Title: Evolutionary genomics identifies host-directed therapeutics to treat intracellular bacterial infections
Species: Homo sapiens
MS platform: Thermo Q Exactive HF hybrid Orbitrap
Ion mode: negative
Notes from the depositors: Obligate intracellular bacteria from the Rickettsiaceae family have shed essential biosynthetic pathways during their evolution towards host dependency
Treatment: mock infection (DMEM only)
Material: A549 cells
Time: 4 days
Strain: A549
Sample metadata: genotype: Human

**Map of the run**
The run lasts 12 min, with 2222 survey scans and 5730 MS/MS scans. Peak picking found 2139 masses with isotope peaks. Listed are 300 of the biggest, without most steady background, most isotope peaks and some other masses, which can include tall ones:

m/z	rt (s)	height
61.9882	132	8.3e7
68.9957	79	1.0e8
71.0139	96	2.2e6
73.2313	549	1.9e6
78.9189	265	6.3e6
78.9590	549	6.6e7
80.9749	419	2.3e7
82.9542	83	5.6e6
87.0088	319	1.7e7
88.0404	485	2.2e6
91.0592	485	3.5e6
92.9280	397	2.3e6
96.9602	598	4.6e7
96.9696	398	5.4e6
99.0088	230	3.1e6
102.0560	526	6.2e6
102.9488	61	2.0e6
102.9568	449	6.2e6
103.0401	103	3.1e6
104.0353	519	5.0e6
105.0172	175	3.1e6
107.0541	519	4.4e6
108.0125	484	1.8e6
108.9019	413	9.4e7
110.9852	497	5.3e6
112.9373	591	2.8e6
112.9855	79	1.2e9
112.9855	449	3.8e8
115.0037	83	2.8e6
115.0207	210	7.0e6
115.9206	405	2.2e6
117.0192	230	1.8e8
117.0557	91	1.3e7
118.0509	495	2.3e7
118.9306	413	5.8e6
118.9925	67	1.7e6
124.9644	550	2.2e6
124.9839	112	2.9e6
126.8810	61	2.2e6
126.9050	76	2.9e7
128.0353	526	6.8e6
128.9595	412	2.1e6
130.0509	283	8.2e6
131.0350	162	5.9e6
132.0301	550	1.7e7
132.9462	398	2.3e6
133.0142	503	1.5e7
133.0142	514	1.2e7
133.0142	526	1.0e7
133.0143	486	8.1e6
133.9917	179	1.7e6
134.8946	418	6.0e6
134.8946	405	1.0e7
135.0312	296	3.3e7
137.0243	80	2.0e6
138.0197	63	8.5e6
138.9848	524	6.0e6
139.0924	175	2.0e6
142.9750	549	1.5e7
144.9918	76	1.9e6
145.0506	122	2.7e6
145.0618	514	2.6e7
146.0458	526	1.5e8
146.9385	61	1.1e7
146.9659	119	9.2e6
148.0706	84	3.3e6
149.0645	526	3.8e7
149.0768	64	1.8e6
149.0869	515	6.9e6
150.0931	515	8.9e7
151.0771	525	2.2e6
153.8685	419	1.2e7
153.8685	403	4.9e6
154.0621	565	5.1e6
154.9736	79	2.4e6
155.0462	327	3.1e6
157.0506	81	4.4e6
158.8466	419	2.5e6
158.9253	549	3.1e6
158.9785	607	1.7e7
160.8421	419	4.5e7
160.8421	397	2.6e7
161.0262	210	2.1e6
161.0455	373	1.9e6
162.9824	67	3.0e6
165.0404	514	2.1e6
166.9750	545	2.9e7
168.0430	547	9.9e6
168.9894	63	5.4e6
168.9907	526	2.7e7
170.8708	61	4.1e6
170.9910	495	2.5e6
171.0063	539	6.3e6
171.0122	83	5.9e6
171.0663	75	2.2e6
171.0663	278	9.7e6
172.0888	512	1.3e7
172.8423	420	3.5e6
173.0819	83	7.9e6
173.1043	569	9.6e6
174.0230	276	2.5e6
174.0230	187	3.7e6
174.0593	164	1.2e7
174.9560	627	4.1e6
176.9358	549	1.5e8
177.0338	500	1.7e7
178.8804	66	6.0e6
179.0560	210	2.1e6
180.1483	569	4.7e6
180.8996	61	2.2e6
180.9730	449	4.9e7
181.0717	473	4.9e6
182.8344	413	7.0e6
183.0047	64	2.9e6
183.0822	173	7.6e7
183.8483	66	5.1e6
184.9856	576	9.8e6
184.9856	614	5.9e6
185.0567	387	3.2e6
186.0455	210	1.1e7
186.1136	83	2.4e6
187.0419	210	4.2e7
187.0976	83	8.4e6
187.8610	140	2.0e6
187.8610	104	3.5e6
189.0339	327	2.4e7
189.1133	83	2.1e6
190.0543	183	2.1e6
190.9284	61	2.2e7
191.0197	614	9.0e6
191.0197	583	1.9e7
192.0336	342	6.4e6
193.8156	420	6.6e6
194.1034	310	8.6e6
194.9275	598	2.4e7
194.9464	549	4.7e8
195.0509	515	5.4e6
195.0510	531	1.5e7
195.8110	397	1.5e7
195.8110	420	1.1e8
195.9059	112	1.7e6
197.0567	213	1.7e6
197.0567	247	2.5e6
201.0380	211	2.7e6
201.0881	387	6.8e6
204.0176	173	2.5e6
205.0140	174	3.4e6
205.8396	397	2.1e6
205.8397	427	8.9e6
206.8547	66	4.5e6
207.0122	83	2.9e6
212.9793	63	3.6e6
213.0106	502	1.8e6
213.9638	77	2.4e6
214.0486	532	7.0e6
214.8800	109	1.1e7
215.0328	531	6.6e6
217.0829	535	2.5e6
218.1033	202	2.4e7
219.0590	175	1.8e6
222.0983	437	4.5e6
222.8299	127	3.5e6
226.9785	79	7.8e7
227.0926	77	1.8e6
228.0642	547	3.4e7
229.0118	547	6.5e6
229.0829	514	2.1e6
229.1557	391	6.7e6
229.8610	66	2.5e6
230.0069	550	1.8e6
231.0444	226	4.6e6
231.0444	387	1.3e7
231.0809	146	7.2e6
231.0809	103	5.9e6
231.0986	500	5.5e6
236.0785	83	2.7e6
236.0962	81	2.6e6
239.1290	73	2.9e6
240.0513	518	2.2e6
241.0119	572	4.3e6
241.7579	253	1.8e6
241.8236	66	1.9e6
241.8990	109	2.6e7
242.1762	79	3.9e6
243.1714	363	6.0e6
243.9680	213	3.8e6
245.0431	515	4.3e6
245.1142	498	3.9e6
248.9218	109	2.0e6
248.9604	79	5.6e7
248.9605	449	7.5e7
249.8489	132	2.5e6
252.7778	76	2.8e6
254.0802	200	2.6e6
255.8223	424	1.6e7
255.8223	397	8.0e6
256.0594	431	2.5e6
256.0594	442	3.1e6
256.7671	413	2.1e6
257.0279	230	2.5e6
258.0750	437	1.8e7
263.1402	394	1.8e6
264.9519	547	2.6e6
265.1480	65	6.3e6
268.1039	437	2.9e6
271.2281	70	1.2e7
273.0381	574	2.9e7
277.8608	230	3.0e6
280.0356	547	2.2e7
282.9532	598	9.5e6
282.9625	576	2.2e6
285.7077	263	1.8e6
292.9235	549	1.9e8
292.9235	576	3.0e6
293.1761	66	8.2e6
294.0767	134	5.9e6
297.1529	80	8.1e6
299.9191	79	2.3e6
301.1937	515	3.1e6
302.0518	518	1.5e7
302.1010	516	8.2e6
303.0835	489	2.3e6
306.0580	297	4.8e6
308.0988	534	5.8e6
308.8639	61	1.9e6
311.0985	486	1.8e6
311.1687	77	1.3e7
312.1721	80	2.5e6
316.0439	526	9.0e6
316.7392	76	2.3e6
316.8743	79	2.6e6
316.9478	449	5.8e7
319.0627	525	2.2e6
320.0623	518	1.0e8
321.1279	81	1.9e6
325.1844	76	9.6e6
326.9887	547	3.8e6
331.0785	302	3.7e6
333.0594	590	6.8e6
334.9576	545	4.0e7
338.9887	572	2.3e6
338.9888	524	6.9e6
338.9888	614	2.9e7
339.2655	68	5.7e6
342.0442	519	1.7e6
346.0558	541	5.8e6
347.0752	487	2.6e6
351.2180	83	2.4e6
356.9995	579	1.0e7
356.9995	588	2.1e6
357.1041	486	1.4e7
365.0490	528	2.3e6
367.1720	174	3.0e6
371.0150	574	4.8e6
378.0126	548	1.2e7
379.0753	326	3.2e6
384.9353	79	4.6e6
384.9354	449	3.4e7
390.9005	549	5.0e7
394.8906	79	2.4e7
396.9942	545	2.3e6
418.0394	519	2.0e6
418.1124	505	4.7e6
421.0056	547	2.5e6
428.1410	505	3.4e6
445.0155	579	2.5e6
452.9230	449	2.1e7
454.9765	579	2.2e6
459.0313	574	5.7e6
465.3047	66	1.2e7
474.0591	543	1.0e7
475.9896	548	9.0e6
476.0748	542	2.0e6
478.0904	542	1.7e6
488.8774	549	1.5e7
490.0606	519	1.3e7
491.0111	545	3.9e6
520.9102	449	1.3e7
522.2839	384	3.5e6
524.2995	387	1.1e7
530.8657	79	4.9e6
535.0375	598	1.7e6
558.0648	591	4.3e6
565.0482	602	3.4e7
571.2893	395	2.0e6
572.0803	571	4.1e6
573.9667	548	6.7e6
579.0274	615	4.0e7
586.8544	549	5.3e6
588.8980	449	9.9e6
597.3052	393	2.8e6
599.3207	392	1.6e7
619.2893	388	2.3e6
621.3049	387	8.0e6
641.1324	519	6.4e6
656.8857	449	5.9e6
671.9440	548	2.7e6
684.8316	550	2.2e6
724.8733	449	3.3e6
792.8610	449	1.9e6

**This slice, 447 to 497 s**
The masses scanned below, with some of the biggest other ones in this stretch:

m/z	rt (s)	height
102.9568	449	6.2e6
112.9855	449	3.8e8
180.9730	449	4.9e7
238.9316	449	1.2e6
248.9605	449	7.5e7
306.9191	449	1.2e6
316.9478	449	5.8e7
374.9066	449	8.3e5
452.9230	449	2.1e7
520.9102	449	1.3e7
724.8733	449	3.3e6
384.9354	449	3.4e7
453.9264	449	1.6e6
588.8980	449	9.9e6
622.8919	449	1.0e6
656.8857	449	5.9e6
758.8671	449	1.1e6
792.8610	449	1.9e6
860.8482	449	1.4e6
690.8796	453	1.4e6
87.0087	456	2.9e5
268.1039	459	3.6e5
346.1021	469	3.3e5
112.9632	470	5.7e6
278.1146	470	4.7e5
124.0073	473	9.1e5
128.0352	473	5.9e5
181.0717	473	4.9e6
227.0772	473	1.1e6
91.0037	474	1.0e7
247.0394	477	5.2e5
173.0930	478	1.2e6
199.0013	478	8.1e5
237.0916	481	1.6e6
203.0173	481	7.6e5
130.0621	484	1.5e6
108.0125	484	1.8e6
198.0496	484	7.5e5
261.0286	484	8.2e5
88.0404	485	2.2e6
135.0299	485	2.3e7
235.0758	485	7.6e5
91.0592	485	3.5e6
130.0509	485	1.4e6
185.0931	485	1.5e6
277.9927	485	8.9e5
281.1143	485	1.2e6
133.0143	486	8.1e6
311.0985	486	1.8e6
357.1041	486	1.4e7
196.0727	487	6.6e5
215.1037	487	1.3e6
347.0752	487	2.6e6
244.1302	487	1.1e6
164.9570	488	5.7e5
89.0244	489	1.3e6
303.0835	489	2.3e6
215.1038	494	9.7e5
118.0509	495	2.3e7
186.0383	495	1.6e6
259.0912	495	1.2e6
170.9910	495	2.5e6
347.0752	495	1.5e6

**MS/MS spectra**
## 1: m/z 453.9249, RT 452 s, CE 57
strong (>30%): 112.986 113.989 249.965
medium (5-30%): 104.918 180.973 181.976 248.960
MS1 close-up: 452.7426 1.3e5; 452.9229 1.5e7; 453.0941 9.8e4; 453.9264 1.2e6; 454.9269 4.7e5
Likely inorganic or metal-containing ion.

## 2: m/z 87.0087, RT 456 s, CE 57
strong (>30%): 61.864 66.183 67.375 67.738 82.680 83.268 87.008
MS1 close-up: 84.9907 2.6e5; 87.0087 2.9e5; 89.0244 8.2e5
Tentative composition C3H3O3-. This scan alone may not settle the call. Much of the strong signal is not assigned to this ion.

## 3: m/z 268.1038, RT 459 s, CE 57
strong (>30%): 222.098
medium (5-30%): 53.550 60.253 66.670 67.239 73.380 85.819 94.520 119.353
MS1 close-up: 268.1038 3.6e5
Ion formula C9H18NO8-; adduct and structure open. This ion alone may not settle the call. Much of the strong signal is not assigned to this ion.

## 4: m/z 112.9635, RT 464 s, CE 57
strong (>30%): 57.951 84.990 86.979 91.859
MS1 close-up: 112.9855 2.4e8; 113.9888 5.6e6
Likely inorganic or metal-containing ion. The spectrum may be mixed.

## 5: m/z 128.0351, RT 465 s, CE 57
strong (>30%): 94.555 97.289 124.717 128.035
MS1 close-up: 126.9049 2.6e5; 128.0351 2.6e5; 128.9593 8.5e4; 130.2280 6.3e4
Tentative composition C5H6NO3-. This scan alone may not settle the call.

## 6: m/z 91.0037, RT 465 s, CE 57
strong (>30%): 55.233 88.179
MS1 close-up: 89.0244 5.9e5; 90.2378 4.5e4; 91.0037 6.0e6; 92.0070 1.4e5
Tentative composition C2H3O4-. This scan alone may not settle the call. Much of the strong signal is not assigned to this ion.

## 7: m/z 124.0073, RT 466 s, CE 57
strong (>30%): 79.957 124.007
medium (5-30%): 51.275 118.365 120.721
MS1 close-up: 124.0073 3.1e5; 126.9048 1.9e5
Likely formula C2H7NO3S ([M-H]-, ion C2H6NO3S-). This scan alone may not settle the call.
Possible structures for C2H7NO3S [M-H]- (probability):
- Taurine, NCCS(=O)(=O)O (0.40)
- dimethylsulfamic acid, CN(C)S(=O)(=O)O (0.03)
- none of these (0.57)

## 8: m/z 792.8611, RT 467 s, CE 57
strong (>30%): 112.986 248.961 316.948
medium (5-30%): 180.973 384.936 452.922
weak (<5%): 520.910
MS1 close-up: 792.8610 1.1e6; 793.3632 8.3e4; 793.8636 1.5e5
Reads as salt cluster ion (C12H8O20F6Na9-).

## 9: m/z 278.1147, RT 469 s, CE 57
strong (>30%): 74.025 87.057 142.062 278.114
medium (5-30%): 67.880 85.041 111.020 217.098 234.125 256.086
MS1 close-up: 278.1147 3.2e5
Ion formula C13H16N3O4-; adduct and structure open.
Peak assignments:
- 74.025 C2H4NO2-
- 85.041 C3H5N2O-
- 87.057 C3H7N2O-
- 111.020 C4H3N2O2-
- 142.062 C5H8N3O2-
- 217.098 C12H13N2O2-
- 234.125 C12H16N3O2-
- 278.114 C13H16N3O4- (precursor)

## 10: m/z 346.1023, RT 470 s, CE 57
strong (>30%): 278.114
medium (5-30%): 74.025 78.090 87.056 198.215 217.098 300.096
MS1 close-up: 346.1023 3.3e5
Ion formula C14H17N3NaO6-; adduct and structure open. This ion alone may not settle the call.
Peak assignments:
- 74.025 C2H4NO2-
- 87.056 C3H7N2O-
- 217.098 C12H13N2O2-
- 278.114 C13H16N3O4-
- 300.096 C13H15N3NaO4-

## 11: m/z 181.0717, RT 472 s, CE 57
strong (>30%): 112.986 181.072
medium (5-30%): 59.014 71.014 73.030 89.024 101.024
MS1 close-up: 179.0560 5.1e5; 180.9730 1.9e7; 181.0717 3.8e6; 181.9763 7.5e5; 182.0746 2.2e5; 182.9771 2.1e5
Likely Mannitol, OCC(O)C(O)C(O)C(O)CO or a close isomer (C6H14O6, [M-H]-). The spectrum may be mixed.

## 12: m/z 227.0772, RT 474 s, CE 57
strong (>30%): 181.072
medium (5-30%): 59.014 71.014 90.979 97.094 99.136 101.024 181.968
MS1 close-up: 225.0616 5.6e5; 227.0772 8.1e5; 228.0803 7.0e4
Comes out with scan 11, and the two masses fit one molecule, C6H14O6, as [M-H]- there and [M+HCOO]- here. That would make the ion C7H15O8-.
Peak assignments:
- 59.014 C2H3O2-
- 71.014 C3H3O2-
- 101.024 C4H5O3-
- 181.072 C6H13O6-

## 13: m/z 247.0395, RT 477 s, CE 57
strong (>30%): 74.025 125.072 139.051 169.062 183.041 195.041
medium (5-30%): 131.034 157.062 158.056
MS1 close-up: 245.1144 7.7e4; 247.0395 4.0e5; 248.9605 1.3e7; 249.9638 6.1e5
Likely formula C8H12N2O5S ([M-H]-, ion C8H11N2O5S-).
Peak assignments:
- 74.025 C2H4NO2-
- 125.072 C6H9N2O-
- 131.034 C5H7O4-
- 139.051 C6H7N2O2-
- 157.062 C6H9N2O3-
- 169.062 C7H9N2O3-
- 183.041 C7H7N2O4-
- 195.041 C8H7N2O4-
Possible structures for C8H12N2O5S [M-H]- (probability):
- O=C(O)CNC(=O)C1CSCC(C(=O)O)N1 (in silico) (0.11)
- O=C(O)CN(CC(=O)O)C(=O)C1CSCN1 (0.08)
- none of these (0.81)

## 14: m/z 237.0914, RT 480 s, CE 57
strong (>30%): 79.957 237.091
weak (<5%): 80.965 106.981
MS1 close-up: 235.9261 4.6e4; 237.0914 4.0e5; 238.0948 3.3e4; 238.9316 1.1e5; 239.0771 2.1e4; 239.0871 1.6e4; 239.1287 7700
[M-H]- of C8H18N2O4S: 4-(2-Hydroxyethyl)-1-piperazineethanesulfonic acid, O=S(=O)(O)CCN1CCN(CCO)CC1.
Peak assignments:
- 106.981 C2H3O3S-
- 237.091 C8H17N2O4S- (precursor)
Possible structures for C8H18N2O4S [M-H]- (probability):
- 4-(2-Hydroxyethyl)-1-piperazineethanesulfonic acid, O=S(=O)(O)CCN1CCN(CCO)CC1 (0.94)
- none of these (0.06)

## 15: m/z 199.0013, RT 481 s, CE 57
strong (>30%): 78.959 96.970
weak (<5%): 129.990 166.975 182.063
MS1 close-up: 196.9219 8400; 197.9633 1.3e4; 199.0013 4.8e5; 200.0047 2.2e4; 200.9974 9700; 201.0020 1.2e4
Likely formula C4H9O7P ([M-H]-, ion C4H8O7P-).
Peak assignments:
- 78.959 O3P-
- 96.970 H2O4P-
- 166.975 C3H4O6P-
Possible structures for C4H9O7P [M-H]- (probability):
- Erythrose 4-phosphate, O=CC(O)C(O)COP(=O)(O)O (0.49)
- phosphono 2,3-dihydroxybutanoate, CC(O)C(O)C(=O)OP(=O)(O)O (0.06)
- none of these (0.45)

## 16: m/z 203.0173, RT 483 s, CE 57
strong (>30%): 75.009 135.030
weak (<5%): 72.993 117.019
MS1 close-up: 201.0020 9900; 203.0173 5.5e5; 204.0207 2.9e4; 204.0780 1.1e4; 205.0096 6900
Ion formula C5H8NaO7-; adduct and structure open. This ion alone may not settle the call.
Peak assignments:
- 75.009 C2H3O3-
- 117.019 C4H5O4-
- 135.030 C4H7O5-

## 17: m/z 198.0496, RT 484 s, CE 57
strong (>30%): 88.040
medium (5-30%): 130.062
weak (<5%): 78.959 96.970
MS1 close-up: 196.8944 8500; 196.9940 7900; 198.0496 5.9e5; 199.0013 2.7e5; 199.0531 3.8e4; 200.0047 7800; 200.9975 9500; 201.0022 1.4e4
Likely formula C4H9N3O2 ([M-H+HCOONa]-, ion C5H9N3NaO4-). This ion alone may not settle the call.
Peak assignments:
- 88.040 C3H6NO2-
- 130.062 C4H8N3O2-

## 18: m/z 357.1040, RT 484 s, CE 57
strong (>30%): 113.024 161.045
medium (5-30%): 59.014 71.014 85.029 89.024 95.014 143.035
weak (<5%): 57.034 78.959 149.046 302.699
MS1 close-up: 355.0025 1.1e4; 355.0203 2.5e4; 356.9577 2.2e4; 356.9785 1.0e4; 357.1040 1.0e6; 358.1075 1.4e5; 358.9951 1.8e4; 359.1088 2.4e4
Ion formula C12H21O12-; adduct and structure open.
Peak assignments:
- 59.014 C2H3O2-
- 71.014 C3H3O2-
- 85.029 C4H5O2-
- 89.024 C3H5O3-
- 95.014 C5H3O2-
- 113.024 C5H5O3-
- 143.035 C6H7O4-
- 161.045 C6H9O5-

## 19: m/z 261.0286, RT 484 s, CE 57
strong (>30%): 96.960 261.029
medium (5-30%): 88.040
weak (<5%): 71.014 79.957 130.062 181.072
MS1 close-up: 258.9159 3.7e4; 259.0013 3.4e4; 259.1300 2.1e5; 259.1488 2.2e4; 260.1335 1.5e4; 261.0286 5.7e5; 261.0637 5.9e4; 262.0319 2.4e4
Likely formula C6H14O9S ([M-H]-, ion C6H13O9S-). Class: Organic sulfuric acids and derivatives.
Peak assignments:
- 96.960 HO4S-
- 181.072 C6H13O6-
- 261.029 C6H13O9S- (precursor)
Possible structures for C6H14O9S [M-H]- (probability):
- O=S(=O)(O)OCC(O)C(O)C(O)C(O)CO (in silico) (0.11)
- none of these (0.89)

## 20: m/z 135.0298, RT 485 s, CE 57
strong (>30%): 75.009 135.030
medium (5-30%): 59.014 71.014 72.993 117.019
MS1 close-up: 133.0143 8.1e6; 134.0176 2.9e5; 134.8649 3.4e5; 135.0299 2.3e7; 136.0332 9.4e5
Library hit: Threonic acid; C4H8O5; [M-H]-; O=C(O)C(O)C(O)CO. (Organic oxygen compounds > Organooxygen compounds).
Peak assignments:
- 59.014 C2H3O2- acetate or sugar cross-ring ion
- 71.014 C3H3O2-
- 72.993 C2HO3-
- 75.009 C2H3O3-
- 117.019 C4H5O4-
- 135.030 C4H7O5- (precursor)

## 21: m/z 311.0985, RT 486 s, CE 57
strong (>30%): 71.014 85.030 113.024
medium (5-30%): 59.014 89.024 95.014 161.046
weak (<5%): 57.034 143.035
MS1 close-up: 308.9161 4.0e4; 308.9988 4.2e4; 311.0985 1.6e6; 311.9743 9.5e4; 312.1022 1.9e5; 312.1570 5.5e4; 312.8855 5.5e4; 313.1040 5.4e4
Elutes with scan 18, and together they fit one molecule, C11H20O10, as [M+HCOO]- there and [M-H]- here. So this ion is probably C11H19O10-.
Peak assignments:
- 59.014 C2H3O2-
- 71.014 C3H3O2-
- 85.030 C4H5O2-
- 89.024 C3H5O3-
- 95.014 C5H3O2-
- 113.024 C5H5O3-
- 161.046 C6H9O5-
Possible structures for C11H20O10 [M-H]- (probability):
- Arabino-galactose, OCC1OC(O)C(O)C(OC2OCC(O)C(O)C2O)C1O (0.14)
- beta-Gal-(1->3)-Ara, OCC1OC(OC2C(O)COC(O)C2O)C(O)C(O)C1O (0.04)
- OCC(O)C1OC(OC2C(O)OCC(O)C2O)C(O)C1O (0.03)
- none of these (0.79)

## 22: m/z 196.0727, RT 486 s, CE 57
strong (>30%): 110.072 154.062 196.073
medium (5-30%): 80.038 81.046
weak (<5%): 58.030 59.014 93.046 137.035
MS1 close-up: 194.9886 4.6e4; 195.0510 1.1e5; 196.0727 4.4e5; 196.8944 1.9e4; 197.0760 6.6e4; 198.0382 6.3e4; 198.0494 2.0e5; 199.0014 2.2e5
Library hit: N-Acetylhistidine; C8H11N3O3; [M-H]-; [nH]1cncc1CC(N=C(C)O)C(=O)O. Belongs to Organic acids and derivatives / Carboxylic acids and derivatives.
Peak assignments:
- 58.030 C2H4NO-
- 59.014 C2H3O2- acetate or sugar cross-ring ion
- 80.038 C4H4N2-•
- 81.046 C4H5N2-
- 93.046 C5H5N2-
- 110.072 C5H8N3-
- 137.035 C6H5N2O2-
- 154.062 C6H8N3O2-
- 196.073 C8H10N3O3- (precursor)

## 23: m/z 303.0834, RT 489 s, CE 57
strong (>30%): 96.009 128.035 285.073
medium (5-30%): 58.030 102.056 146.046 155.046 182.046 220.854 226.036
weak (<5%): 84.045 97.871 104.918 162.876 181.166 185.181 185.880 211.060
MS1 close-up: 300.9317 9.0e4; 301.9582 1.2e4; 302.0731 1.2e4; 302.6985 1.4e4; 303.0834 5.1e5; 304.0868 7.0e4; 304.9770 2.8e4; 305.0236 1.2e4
Neutral formula C11H16N2O8 ([M-H]-); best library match spaglumic acid, SMILES CC(=O)NC(CC(=O)O)C(=O)NC(CCC(=O)O)C(=O)O. Class: Organic acids and derivatives / Carboxylic acids and derivatives.
Peak assignments:
- 58.030 C2H4NO-
- 84.045 C4H6NO-
- 96.009 C4H2NO2-
- 102.056 C4H8NO2-
- 128.035 C5H6NO3-
- 146.046 C5H8NO4-
- 155.046 C6H7N2O3-
- 182.046 C8H8NO4-
- 226.036 C9H8NO6-
- 285.073 C11H13N2O7-

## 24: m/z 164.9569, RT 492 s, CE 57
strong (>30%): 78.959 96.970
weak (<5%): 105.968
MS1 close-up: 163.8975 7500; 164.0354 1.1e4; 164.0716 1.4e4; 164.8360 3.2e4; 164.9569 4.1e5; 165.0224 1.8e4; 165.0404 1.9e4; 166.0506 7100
Likely inorganic or metal-containing ion.

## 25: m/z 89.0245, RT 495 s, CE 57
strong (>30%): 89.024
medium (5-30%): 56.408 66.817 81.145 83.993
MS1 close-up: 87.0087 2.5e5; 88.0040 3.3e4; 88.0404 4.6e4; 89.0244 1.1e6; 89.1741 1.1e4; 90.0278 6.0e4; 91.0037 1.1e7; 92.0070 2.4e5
Tentative composition C3H5O3-. This scan alone may not settle the call.

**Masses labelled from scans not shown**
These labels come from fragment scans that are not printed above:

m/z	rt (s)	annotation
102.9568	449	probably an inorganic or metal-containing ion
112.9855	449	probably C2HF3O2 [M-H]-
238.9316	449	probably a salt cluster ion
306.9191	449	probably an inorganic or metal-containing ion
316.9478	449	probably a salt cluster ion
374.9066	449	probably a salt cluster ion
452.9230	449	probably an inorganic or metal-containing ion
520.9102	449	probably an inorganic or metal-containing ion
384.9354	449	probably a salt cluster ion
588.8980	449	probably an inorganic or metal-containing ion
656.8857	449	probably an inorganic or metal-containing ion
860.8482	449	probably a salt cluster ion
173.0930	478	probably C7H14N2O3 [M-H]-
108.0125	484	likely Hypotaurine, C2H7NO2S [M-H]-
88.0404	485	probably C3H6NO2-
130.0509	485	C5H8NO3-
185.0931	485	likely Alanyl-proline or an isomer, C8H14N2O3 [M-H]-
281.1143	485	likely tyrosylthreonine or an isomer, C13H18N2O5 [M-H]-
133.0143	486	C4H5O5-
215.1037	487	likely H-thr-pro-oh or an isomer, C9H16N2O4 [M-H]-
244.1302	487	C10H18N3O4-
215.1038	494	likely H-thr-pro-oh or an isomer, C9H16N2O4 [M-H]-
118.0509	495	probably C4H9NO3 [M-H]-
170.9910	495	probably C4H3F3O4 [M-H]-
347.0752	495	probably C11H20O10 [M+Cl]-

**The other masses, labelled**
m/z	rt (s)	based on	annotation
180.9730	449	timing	probably [M-H+HCOONa]- of the molecule that gives 112.9855 (C2HF3O2)
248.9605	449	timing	probably [2M+Na-2H]- of the molecule that gives 112.9855 (C2HF3O2)
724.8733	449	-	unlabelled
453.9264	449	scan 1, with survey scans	probably an isotope peak of 452.9230
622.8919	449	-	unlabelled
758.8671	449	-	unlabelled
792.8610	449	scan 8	probably a salt cluster ion
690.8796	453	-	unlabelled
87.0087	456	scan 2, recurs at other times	tentatively C3H3O3- (the spectrum may be mixed) (perhaps background, or a peak's tail)
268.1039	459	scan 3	probably C9H18NO8- (the spectrum may be mixed)
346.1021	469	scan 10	probably C14H17N3NaO6-
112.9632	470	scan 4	probably an inorganic or metal-containing ion
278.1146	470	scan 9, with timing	C13H16N3O4-, probably an in-source fragment of the molecule that gives 346.1021 (C14H17N3NaO6-)
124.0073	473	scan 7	probably C2H7NO3S [M-H]-
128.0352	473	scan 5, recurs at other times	tentatively C5H6NO3- (perhaps background, or a peak's tail)
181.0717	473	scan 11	likely Mannitol or an isomer, C6H14O6 [M-H]- (the spectrum may be mixed)
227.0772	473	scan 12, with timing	probably [M+HCOO]- of the molecule that gives 181.0717 (likely Mannitol or an isomer)
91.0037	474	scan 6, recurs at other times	tentatively C2H3O4- (the spectrum may be mixed) (perhaps background, or a peak's tail)
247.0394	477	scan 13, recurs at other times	probably C8H12N2O5S [M-H]- (perhaps background, or a peak's tail)
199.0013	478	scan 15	probably C4H9O7P [M-H]-
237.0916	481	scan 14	4-(2-Hydroxyethyl)-1-piperazineethanesulfonic acid, C8H18N2O4S [M-H]-, usually a lab contaminant
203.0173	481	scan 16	probably C5H8NaO7-
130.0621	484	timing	probably [M-H]- of the molecule that gives 198.0496 (C4H9N3O2)
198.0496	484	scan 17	probably C4H9N3O2 [M-H+HCOONa]-
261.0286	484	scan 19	probably C6H14O9S [M-H]-
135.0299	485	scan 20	putatively Threonic acid, C4H8O5 [M-H]-
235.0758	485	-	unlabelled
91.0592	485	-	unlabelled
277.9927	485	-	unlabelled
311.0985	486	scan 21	probably C11H20O10 [M-H]-
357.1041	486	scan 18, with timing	probably [M+HCOO]- of the molecule that gives 311.0985 (C11H20O10)
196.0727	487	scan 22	putatively N-Acetylhistidine, C8H11N3O3 [M-H]-
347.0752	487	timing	probably [M+Cl]- of the molecule that gives 311.0985 (C11H20O10)
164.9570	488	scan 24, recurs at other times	probably an inorganic or metal-containing ion (perhaps background, or a peak's tail)
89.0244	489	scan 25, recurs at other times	tentatively C3H5O3- (perhaps background, or a peak's tail)
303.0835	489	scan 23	putatively spaglumic acid, C11H16N2O8 [M-H]-
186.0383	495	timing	probably [M-H+HCOONa]- of the molecule that gives 118.0509 (C4H9NO3)
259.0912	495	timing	probably [2M+Na-2H]- of the molecule that gives 118.0509 (C4H9NO3)

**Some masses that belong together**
- At 449 s, 3 masses probably come from one molecule, C2HF3O2: 112.9855 [M-H]-, 180.9730 [M-H+HCOONa]- and 248.9605 [2M+Na-2H]-.
- At 473 s, 2 masses probably come from one molecule, likely Mannitol or an isomer (C6H14O6): 181.0717 [M-H]- and 227.0772 [M+HCOO]-.
- At 484 s, 2 masses probably come from one molecule, C4H9N3O2: 198.0496 [M-H+HCOONa]- and 130.0621 [M-H]-.
- At 486 s, 3 masses probably come from one molecule, C11H20O10: 311.0985 [M-H]-, 357.1041 [M+HCOO]- and 347.0752 [M+Cl]-.
- At 495 s, 3 masses probably come from one molecule, C4H9NO3: 118.0509 [M-H]-, 186.0383 [M-H+HCOONa]- and 259.0912 [2M+Na-2H]-.